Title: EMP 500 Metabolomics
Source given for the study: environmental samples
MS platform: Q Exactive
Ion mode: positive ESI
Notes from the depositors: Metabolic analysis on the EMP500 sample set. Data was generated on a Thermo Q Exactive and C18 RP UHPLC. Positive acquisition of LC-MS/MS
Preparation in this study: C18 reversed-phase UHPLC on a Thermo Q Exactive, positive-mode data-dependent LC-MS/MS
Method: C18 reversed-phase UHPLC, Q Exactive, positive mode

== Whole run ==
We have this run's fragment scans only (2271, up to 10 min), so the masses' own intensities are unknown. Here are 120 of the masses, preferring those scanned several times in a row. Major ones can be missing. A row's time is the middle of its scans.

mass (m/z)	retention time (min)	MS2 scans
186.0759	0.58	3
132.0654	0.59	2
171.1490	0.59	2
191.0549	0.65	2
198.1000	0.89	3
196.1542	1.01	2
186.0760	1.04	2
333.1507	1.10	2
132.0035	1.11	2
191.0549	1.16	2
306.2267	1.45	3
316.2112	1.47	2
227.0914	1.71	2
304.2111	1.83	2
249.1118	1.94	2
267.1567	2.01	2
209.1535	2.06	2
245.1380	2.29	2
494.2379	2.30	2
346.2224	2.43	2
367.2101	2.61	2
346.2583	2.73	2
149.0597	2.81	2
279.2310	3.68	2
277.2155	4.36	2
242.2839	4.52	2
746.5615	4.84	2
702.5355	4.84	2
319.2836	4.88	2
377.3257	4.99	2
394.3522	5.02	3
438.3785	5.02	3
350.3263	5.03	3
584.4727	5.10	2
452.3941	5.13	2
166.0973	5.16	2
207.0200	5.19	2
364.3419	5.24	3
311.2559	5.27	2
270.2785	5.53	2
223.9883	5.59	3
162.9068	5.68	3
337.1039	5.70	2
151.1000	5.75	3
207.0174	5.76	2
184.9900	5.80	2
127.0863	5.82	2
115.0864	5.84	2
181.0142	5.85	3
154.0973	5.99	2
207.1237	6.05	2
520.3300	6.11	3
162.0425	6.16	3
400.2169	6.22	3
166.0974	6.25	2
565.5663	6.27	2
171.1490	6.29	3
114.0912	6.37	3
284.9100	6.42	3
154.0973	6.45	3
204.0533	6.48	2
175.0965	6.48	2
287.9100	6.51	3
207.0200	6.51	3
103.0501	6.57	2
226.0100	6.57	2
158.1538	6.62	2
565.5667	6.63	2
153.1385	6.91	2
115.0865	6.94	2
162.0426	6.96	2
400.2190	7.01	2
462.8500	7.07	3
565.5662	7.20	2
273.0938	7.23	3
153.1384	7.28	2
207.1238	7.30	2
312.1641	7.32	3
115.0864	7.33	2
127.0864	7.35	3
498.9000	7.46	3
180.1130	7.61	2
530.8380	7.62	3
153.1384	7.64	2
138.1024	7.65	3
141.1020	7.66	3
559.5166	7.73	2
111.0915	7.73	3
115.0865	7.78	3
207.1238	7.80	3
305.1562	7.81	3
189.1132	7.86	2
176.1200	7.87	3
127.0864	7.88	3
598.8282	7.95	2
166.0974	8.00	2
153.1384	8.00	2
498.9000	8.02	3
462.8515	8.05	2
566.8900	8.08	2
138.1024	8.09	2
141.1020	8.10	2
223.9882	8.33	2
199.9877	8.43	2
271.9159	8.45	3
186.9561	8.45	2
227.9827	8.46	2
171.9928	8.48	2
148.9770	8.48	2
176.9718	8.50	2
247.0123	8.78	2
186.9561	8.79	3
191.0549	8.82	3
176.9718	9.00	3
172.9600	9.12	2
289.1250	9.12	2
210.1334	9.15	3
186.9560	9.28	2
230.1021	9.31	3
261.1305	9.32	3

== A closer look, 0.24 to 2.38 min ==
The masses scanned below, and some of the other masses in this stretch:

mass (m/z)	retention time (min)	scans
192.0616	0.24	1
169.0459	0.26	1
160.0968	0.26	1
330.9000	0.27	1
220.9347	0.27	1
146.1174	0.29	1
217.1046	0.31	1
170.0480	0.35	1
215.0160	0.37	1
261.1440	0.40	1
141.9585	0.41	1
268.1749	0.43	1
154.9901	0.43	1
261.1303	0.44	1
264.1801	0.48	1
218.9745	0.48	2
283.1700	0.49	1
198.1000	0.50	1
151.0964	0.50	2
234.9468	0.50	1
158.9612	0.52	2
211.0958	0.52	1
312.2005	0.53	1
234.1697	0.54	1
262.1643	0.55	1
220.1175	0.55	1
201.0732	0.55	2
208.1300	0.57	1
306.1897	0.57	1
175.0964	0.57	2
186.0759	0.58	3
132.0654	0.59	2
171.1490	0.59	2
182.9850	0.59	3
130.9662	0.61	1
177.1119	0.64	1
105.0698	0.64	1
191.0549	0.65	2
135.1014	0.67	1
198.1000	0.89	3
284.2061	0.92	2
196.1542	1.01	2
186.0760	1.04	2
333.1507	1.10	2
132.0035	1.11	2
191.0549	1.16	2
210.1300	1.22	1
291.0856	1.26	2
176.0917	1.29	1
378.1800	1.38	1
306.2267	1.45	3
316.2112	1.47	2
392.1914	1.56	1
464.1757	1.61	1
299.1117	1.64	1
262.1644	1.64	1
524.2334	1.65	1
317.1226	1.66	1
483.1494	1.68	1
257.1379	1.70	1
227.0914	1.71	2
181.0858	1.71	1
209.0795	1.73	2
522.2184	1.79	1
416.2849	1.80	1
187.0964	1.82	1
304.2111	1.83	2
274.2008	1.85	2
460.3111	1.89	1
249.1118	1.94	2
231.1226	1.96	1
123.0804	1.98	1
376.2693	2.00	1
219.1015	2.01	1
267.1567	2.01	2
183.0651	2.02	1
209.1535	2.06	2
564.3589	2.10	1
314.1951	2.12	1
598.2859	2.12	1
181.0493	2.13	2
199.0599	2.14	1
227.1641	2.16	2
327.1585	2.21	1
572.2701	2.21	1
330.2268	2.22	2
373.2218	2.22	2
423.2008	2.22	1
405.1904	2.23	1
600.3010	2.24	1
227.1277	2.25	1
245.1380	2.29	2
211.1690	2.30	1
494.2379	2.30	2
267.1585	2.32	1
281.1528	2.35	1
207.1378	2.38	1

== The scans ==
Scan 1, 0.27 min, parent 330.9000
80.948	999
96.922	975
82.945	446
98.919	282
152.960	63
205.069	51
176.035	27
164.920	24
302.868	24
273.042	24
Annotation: Reads as inorganic or metal-containing ion.

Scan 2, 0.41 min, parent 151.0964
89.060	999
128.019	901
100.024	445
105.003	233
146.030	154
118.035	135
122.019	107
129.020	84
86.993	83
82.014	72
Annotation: C6H15O4+; most likely C6H14O4 as [M+H]+. No structure assigned. Some main peaks are unassigned, so the spectrum may be mixed.

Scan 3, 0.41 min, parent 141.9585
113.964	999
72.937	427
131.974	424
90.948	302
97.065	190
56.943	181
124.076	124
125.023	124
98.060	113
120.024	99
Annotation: Likely iron adduct ion: FeC3H4NO2+.

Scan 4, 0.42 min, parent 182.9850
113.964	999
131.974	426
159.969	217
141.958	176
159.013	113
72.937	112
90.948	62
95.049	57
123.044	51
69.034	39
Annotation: Reads as inorganic or metal-containing ion.

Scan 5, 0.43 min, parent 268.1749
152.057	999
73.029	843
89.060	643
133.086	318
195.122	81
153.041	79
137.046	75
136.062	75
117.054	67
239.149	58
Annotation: Assigned product ions: 195.122 C8H19O5+, 133.086 C6H13O3+, 89.060 C4H9O2+, 73.029 C3H5O2+. C11H26NO6+; most likely C11H22O6 as [M+NH4]+. No structure assigned.
Structure candidates for C11H22O6 [M+NH4]+, most likely first: CCOCCOCCOCCOCCOC=O (in silico) 10%; 3-[2-[2-[2-(2-hydroxyethoxy)ethoxy]ethoxy]ethoxy]propanal, O=CCCOCCOCCOCCOCCO 9%; 2-[2-[2-[2-(oxiran-2-ylmethoxy)ethoxy]ethoxy]ethoxy]ethanol, OCCOCCOCCOCCOCC1CO1 4%; something else 77%

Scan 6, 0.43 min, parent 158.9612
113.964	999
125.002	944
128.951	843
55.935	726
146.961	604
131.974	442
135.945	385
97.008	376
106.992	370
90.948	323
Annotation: Reads as inorganic or metal-containing ion.

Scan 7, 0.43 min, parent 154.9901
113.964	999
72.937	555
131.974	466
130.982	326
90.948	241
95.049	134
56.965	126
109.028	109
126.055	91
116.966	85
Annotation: Reads as inorganic or metal-containing ion.

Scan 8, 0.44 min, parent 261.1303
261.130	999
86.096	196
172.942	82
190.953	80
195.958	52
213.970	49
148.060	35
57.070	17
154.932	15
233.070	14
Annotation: Reads as inorganic or metal-containing ion. This scan alone may not settle the call.

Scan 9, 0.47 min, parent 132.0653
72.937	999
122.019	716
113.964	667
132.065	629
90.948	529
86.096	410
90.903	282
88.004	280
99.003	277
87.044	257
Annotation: Ion formula probably C5H10NO3+. Some main peaks are unassigned, so the spectrum may be mixed.

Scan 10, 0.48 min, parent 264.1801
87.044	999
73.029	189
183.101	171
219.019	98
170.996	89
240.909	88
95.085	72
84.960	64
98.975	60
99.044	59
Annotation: Ion formula probably C12H26NO5+.

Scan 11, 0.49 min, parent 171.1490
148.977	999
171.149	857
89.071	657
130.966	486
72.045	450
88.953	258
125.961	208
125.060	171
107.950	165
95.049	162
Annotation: Fragments: 89.071 C3H9N2O+, 72.045 C3H6NO+. Ion formula probably C9H19N2O+. Some main peaks are unassigned, so the spectrum may be mixed.

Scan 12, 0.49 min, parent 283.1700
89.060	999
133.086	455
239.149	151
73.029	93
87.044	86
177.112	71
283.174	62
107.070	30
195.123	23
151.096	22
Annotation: By mass alone: 89.060 C4H9O2+, 87.044 C4H7O2+, 73.029 C3H5O2+. Often a marker: 89.060 (polyethylene glycol unit); isomers are possible.

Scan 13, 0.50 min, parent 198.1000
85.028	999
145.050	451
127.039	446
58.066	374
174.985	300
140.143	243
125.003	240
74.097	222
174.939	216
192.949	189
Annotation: By mass alone: 74.097 C4H12N+, 58.066 C3H8N+.

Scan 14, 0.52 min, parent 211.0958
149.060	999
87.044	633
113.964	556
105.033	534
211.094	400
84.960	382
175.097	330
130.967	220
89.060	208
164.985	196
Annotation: Fragments: 149.060 C9H9O2+, 105.033 C7H5O+, 87.044 C4H7O2+. Tentatively 2-(2-Hydroxyethoxy)ethyl benzoate, O=C(OCCOCCO)c1ccccc1 or a related isomer (C11H14O4, [M+H]+).

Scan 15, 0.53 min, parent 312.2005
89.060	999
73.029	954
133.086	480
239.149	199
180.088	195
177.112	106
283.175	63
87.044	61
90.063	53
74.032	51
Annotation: C13H30NO7+; most likely C13H26O7 as [M+NH4]+. No structure assigned. This scan alone may not settle the call.
Structure candidates for C13H26O7 [M+NH4]+, most likely first: O=CCCOCCOCCOCCOCCOCCO (in silico) 14%; OCCOCCOCCOCCOCCOCC1CO1 5%; something else 81%

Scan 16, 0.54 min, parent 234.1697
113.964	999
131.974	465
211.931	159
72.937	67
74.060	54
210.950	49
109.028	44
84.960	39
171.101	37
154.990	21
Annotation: Ion formula C11H24NO4+; adduct and structure open. This scan alone may not settle the call. Some main peaks are unassigned, so the spectrum may be mixed.

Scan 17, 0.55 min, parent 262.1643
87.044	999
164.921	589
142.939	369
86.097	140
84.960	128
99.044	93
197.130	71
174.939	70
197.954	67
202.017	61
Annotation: Fragments: 99.044 C5H7O2+, 87.044 C4H7O2+. Ion formula probably C12H24NO5+.

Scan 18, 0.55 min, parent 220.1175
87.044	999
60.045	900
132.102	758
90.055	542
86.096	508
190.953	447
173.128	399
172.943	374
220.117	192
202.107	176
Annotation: Peaks explained: 132.102 C6H14NO2+, 87.044 C4H7O2+, 60.045 C2H6NO+. C9H18NO5+; most likely C9H17NO5 as [M+H]+. No structure assigned.

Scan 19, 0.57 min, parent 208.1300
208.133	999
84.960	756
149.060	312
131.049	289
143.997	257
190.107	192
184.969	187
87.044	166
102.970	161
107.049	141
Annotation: Assigned ions: 149.060 C9H9O2+, 131.049 C9H7O+, 107.049 C7H7O+, 87.044 C4H7O2+. Ion formula probably C12H18NO2+.

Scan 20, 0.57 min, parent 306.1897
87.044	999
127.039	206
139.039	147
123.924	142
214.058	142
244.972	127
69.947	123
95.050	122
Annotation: Ion formula probably C14H28NO6+. This scan alone may not settle the call.

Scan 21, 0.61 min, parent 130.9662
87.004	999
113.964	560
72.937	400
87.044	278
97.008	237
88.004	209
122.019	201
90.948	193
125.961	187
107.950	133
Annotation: Likely iron adduct ion: FeC2H5NO2+.

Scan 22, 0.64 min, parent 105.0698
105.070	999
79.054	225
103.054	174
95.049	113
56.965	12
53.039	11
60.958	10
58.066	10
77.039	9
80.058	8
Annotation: Fragments: 79.054 C6H7+, 53.039 C4H5+. Ion formula C8H9+; adduct and structure open. Possibly formed in the source.

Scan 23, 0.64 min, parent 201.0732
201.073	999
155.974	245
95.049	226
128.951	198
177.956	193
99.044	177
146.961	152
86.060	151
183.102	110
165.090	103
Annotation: Reads as inorganic or metal-containing ion. This scan alone may not settle the call.

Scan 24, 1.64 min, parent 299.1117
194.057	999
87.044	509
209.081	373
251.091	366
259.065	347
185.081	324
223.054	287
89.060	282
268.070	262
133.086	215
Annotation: Peaks explained: 251.091 C13H15O5+, 209.081 C11H13O4+, 185.081 C9H13O4+, 87.044 C4H7O2+. Ion formula C14H19O7+; adduct and structure open.
Structure candidates for C14H20O8 [M+H-H2O]+, most likely first: COc1cc(OC2OC(CO)C(O)C2O)cc(OC)c1OC (in silico) 8%; COc1cc(OC2OCC(O)C(O)C2O)cc(OC)c1OC (in silico) 4%; something else 88%

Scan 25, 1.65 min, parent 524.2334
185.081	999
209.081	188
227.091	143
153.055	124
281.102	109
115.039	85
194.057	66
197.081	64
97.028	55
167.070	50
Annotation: Assigned ions: 227.091 C11H15O5+, 209.081 C11H13O4+, 185.081 C9H13O4+, 153.055 C8H9O3+. C22H38NO13+; most likely C22H34O13 as [M+NH4]+. No structure assigned.

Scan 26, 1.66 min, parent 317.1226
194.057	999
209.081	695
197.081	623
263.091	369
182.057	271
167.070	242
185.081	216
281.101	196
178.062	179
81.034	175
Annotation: C14H21O8+; most likely C14H20O8 as [M+H]+. No structure assigned.

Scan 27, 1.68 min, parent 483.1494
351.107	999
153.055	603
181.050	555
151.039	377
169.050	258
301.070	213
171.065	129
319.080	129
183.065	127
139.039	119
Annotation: Fragment formulas: 351.107 C17H19O8+, 153.055 C8H9O3+. C22H27O12+; most likely C22H26O12 as [M+H]+. No structure assigned.

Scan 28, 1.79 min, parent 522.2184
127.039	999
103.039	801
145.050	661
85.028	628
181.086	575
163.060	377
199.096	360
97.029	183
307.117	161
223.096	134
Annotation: Peaks explained: 145.050 C6H9O4+, 127.039 C6H7O3+, 103.039 C4H7O3+, 85.028 C4H5O2+. C22H36NO13+; most likely C22H32O13 as [M+NH4]+. No structure assigned.

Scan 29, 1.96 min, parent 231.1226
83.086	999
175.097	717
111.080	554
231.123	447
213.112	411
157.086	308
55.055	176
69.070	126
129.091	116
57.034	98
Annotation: Assigned ions: 213.112 C11H17O4+, 175.097 C8H15O4+, 111.080 C7H11O+, 83.086 C6H11+. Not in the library, but it fragments like Suberyl glycine (O=C(O)CCCCCCC(=O)NCC(=O)O) offset by -0.9952 = +CH -N. 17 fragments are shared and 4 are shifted. Ion C11H19O5+, neutral C11H18O5. The formula is firmer than the structure.

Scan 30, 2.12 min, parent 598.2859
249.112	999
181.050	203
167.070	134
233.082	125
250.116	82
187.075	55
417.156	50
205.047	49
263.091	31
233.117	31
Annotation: Fragments: 249.112 C14H17O4+, 233.082 C13H13O4+, 187.075 C12H11O2+, 181.050 C9H9O4+, 167.070 C9H11O3+. C29H44NO12+; most likely C29H40O12 as [M+NH4]+. No structure assigned. Class: Lignan glycosides.

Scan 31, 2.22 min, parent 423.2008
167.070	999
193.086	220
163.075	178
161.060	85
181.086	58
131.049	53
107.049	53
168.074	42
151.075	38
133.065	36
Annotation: Assigned product ions: 193.086 C11H13O3+, 167.070 C9H11O3+, 163.075 C10H11O2+, 161.060 C10H9O2+. Tentatively 5,5'-Dimethoxysecoisolariciresinol, COc1cc(CC(CO)C(CO)Cc2cc(OC)c(O)c(OC)c2)cc(OC)c1O (C22H30O8, [M+H]+). Class: Dibenzylbutane lignans.
Structure candidates for C22H30O8 [M+H]+, most likely first: 5,5'-Dimethoxysecoisolariciresinol, COc1cc(CC(CO)C(CO)Cc2cc(OC)c(O)c(OC)c2)cc(OC)c1O 56%; COc1cc(CC(O)C(O)CC(O)CCc2cc(OC)c(O)c(OC)c2)ccc1O 4%; something else 40%

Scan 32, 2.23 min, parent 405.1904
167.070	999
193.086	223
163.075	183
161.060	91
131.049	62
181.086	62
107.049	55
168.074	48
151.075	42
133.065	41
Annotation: Elutes with scan 31, and the two masses fit one molecule, C22H30O8, as [M+H]+ there and [M+H-H2O]+ here. The ion is then C22H29O7+.

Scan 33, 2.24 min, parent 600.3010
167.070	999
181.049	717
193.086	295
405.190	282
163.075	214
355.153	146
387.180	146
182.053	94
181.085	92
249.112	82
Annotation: Assigned ions: 405.190 C22H29O7+, 193.086 C11H13O3+, 181.085 C10H13O3+, 181.049 C9H9O4+, 167.070 C9H11O3+, 163.075 C10H11O2+. C29H46NO12+; most likely C29H42O12 as [M+NH4]+. No structure assigned.

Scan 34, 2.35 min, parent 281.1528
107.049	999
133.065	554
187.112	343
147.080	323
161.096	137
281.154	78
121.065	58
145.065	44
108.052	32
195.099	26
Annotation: Assigned ions: 187.112 C13H15O+, 147.080 C10H11O+, 133.065 C9H9O+, 107.049 C7H7O+. Ion formula C19H21O2+; adduct and structure open.

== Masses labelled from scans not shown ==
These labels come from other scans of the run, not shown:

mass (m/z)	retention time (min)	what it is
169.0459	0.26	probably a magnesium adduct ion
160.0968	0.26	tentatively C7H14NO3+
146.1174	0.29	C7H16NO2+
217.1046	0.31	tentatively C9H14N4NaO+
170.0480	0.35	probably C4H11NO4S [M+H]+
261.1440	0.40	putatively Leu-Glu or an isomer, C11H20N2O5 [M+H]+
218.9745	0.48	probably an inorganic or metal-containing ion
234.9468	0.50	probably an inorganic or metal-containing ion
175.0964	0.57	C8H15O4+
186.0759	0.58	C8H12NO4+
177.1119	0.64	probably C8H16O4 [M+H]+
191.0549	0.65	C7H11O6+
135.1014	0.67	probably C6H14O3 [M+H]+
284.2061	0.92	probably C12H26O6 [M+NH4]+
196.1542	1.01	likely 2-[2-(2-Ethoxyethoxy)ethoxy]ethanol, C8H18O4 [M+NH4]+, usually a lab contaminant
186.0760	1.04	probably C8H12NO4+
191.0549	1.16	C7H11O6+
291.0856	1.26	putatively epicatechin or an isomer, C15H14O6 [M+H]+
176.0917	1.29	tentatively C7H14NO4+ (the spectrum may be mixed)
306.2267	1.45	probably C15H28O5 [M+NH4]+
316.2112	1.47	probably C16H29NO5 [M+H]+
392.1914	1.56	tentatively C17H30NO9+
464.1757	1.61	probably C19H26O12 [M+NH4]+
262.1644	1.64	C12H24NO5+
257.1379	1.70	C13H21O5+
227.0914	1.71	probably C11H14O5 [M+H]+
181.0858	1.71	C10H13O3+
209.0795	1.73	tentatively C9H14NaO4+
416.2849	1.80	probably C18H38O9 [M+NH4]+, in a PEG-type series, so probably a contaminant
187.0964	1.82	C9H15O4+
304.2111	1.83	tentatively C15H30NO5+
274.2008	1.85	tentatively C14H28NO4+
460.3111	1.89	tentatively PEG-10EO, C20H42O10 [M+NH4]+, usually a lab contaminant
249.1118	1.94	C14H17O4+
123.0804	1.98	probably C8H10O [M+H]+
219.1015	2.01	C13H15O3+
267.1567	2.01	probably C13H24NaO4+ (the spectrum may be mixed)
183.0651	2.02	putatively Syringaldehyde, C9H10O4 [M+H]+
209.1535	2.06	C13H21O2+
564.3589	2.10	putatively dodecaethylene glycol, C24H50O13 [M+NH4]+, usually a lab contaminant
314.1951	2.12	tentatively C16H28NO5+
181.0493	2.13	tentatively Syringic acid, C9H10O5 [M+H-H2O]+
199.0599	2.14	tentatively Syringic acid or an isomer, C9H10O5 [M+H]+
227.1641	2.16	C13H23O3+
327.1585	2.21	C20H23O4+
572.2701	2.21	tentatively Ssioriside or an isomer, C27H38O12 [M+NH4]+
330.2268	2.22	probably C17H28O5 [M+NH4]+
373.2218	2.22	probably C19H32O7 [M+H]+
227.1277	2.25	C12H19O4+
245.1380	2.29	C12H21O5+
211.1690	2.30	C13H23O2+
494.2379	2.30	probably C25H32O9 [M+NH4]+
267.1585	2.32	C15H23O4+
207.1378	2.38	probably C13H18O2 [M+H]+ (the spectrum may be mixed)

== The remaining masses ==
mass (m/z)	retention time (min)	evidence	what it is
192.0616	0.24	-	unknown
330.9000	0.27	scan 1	probably an inorganic or metal-containing ion
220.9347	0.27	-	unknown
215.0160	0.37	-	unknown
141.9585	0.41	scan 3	probably an iron adduct ion
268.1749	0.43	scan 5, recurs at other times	probably C11H22O6 [M+NH4]+ (perhaps background, or a peak's tail)
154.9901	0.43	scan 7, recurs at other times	probably an inorganic or metal-containing ion (perhaps background, or a peak's tail)
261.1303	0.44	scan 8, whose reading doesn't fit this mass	unknown
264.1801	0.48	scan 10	tentatively C12H26NO5+
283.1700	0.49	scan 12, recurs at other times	unknown (perhaps background, or a peak's tail)
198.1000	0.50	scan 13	unknown
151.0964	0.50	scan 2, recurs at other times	probably C6H14O4 [M+H]+ (the spectrum may be mixed) (perhaps background, or a peak's tail)
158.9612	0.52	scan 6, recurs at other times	probably an inorganic or metal-containing ion (perhaps background, or a peak's tail)
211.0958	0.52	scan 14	tentatively 2-(2-Hydroxyethoxy)ethyl benzoate or an isomer, C11H14O4 [M+H]+, usually a lab contaminant
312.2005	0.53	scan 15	probably C13H26O7 [M+NH4]+
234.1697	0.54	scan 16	probably C11H24NO4+ (the spectrum may be mixed)
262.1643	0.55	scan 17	tentatively C12H24NO5+
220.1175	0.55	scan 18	probably C9H17NO5 [M+H]+
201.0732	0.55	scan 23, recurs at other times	probably an inorganic or metal-containing ion (perhaps background, or a peak's tail)
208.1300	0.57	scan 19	tentatively C12H18NO2+
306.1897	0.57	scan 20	tentatively C14H28NO6+
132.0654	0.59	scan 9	tentatively C5H10NO3+ (the spectrum may be mixed)
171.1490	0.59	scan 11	tentatively C9H19N2O+ (the spectrum may be mixed)
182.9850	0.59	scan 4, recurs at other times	probably an inorganic or metal-containing ion (perhaps background, or a peak's tail)
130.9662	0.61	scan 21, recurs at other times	probably an iron adduct ion (perhaps background, or a peak's tail)
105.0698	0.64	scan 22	probably C8H9+
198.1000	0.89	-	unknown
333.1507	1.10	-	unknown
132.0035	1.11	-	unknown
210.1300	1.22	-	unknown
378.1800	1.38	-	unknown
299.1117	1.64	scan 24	C14H19O7+
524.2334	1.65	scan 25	probably C22H34O13 [M+NH4]+
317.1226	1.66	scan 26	probably C14H20O8 [M+H]+
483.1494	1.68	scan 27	probably C22H26O12 [M+H]+
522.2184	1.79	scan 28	probably C22H32O13 [M+NH4]+
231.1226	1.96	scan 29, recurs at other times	C11H19O5+ (perhaps background, or a peak's tail)
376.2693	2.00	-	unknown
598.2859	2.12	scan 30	probably C29H40O12 [M+NH4]+
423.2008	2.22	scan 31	tentatively 5,5'-Dimethoxysecoisolariciresinol, C22H30O8 [M+H]+
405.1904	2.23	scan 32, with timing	probably [M+H-H2O]+ of the molecule that gives 423.2008 (tentatively 5,5'-Dimethoxysecoisolariciresinol)
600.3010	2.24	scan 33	probably C29H42O12 [M+NH4]+
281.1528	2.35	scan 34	C19H21O2+

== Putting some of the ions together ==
- At 2.22 min, 2 masses probably come from one molecule, tentatively 5,5'-Dimethoxysecoisolariciresinol (C22H30O8): 423.2008 [M+H]+ and 405.1904 [M+H-H2O]+.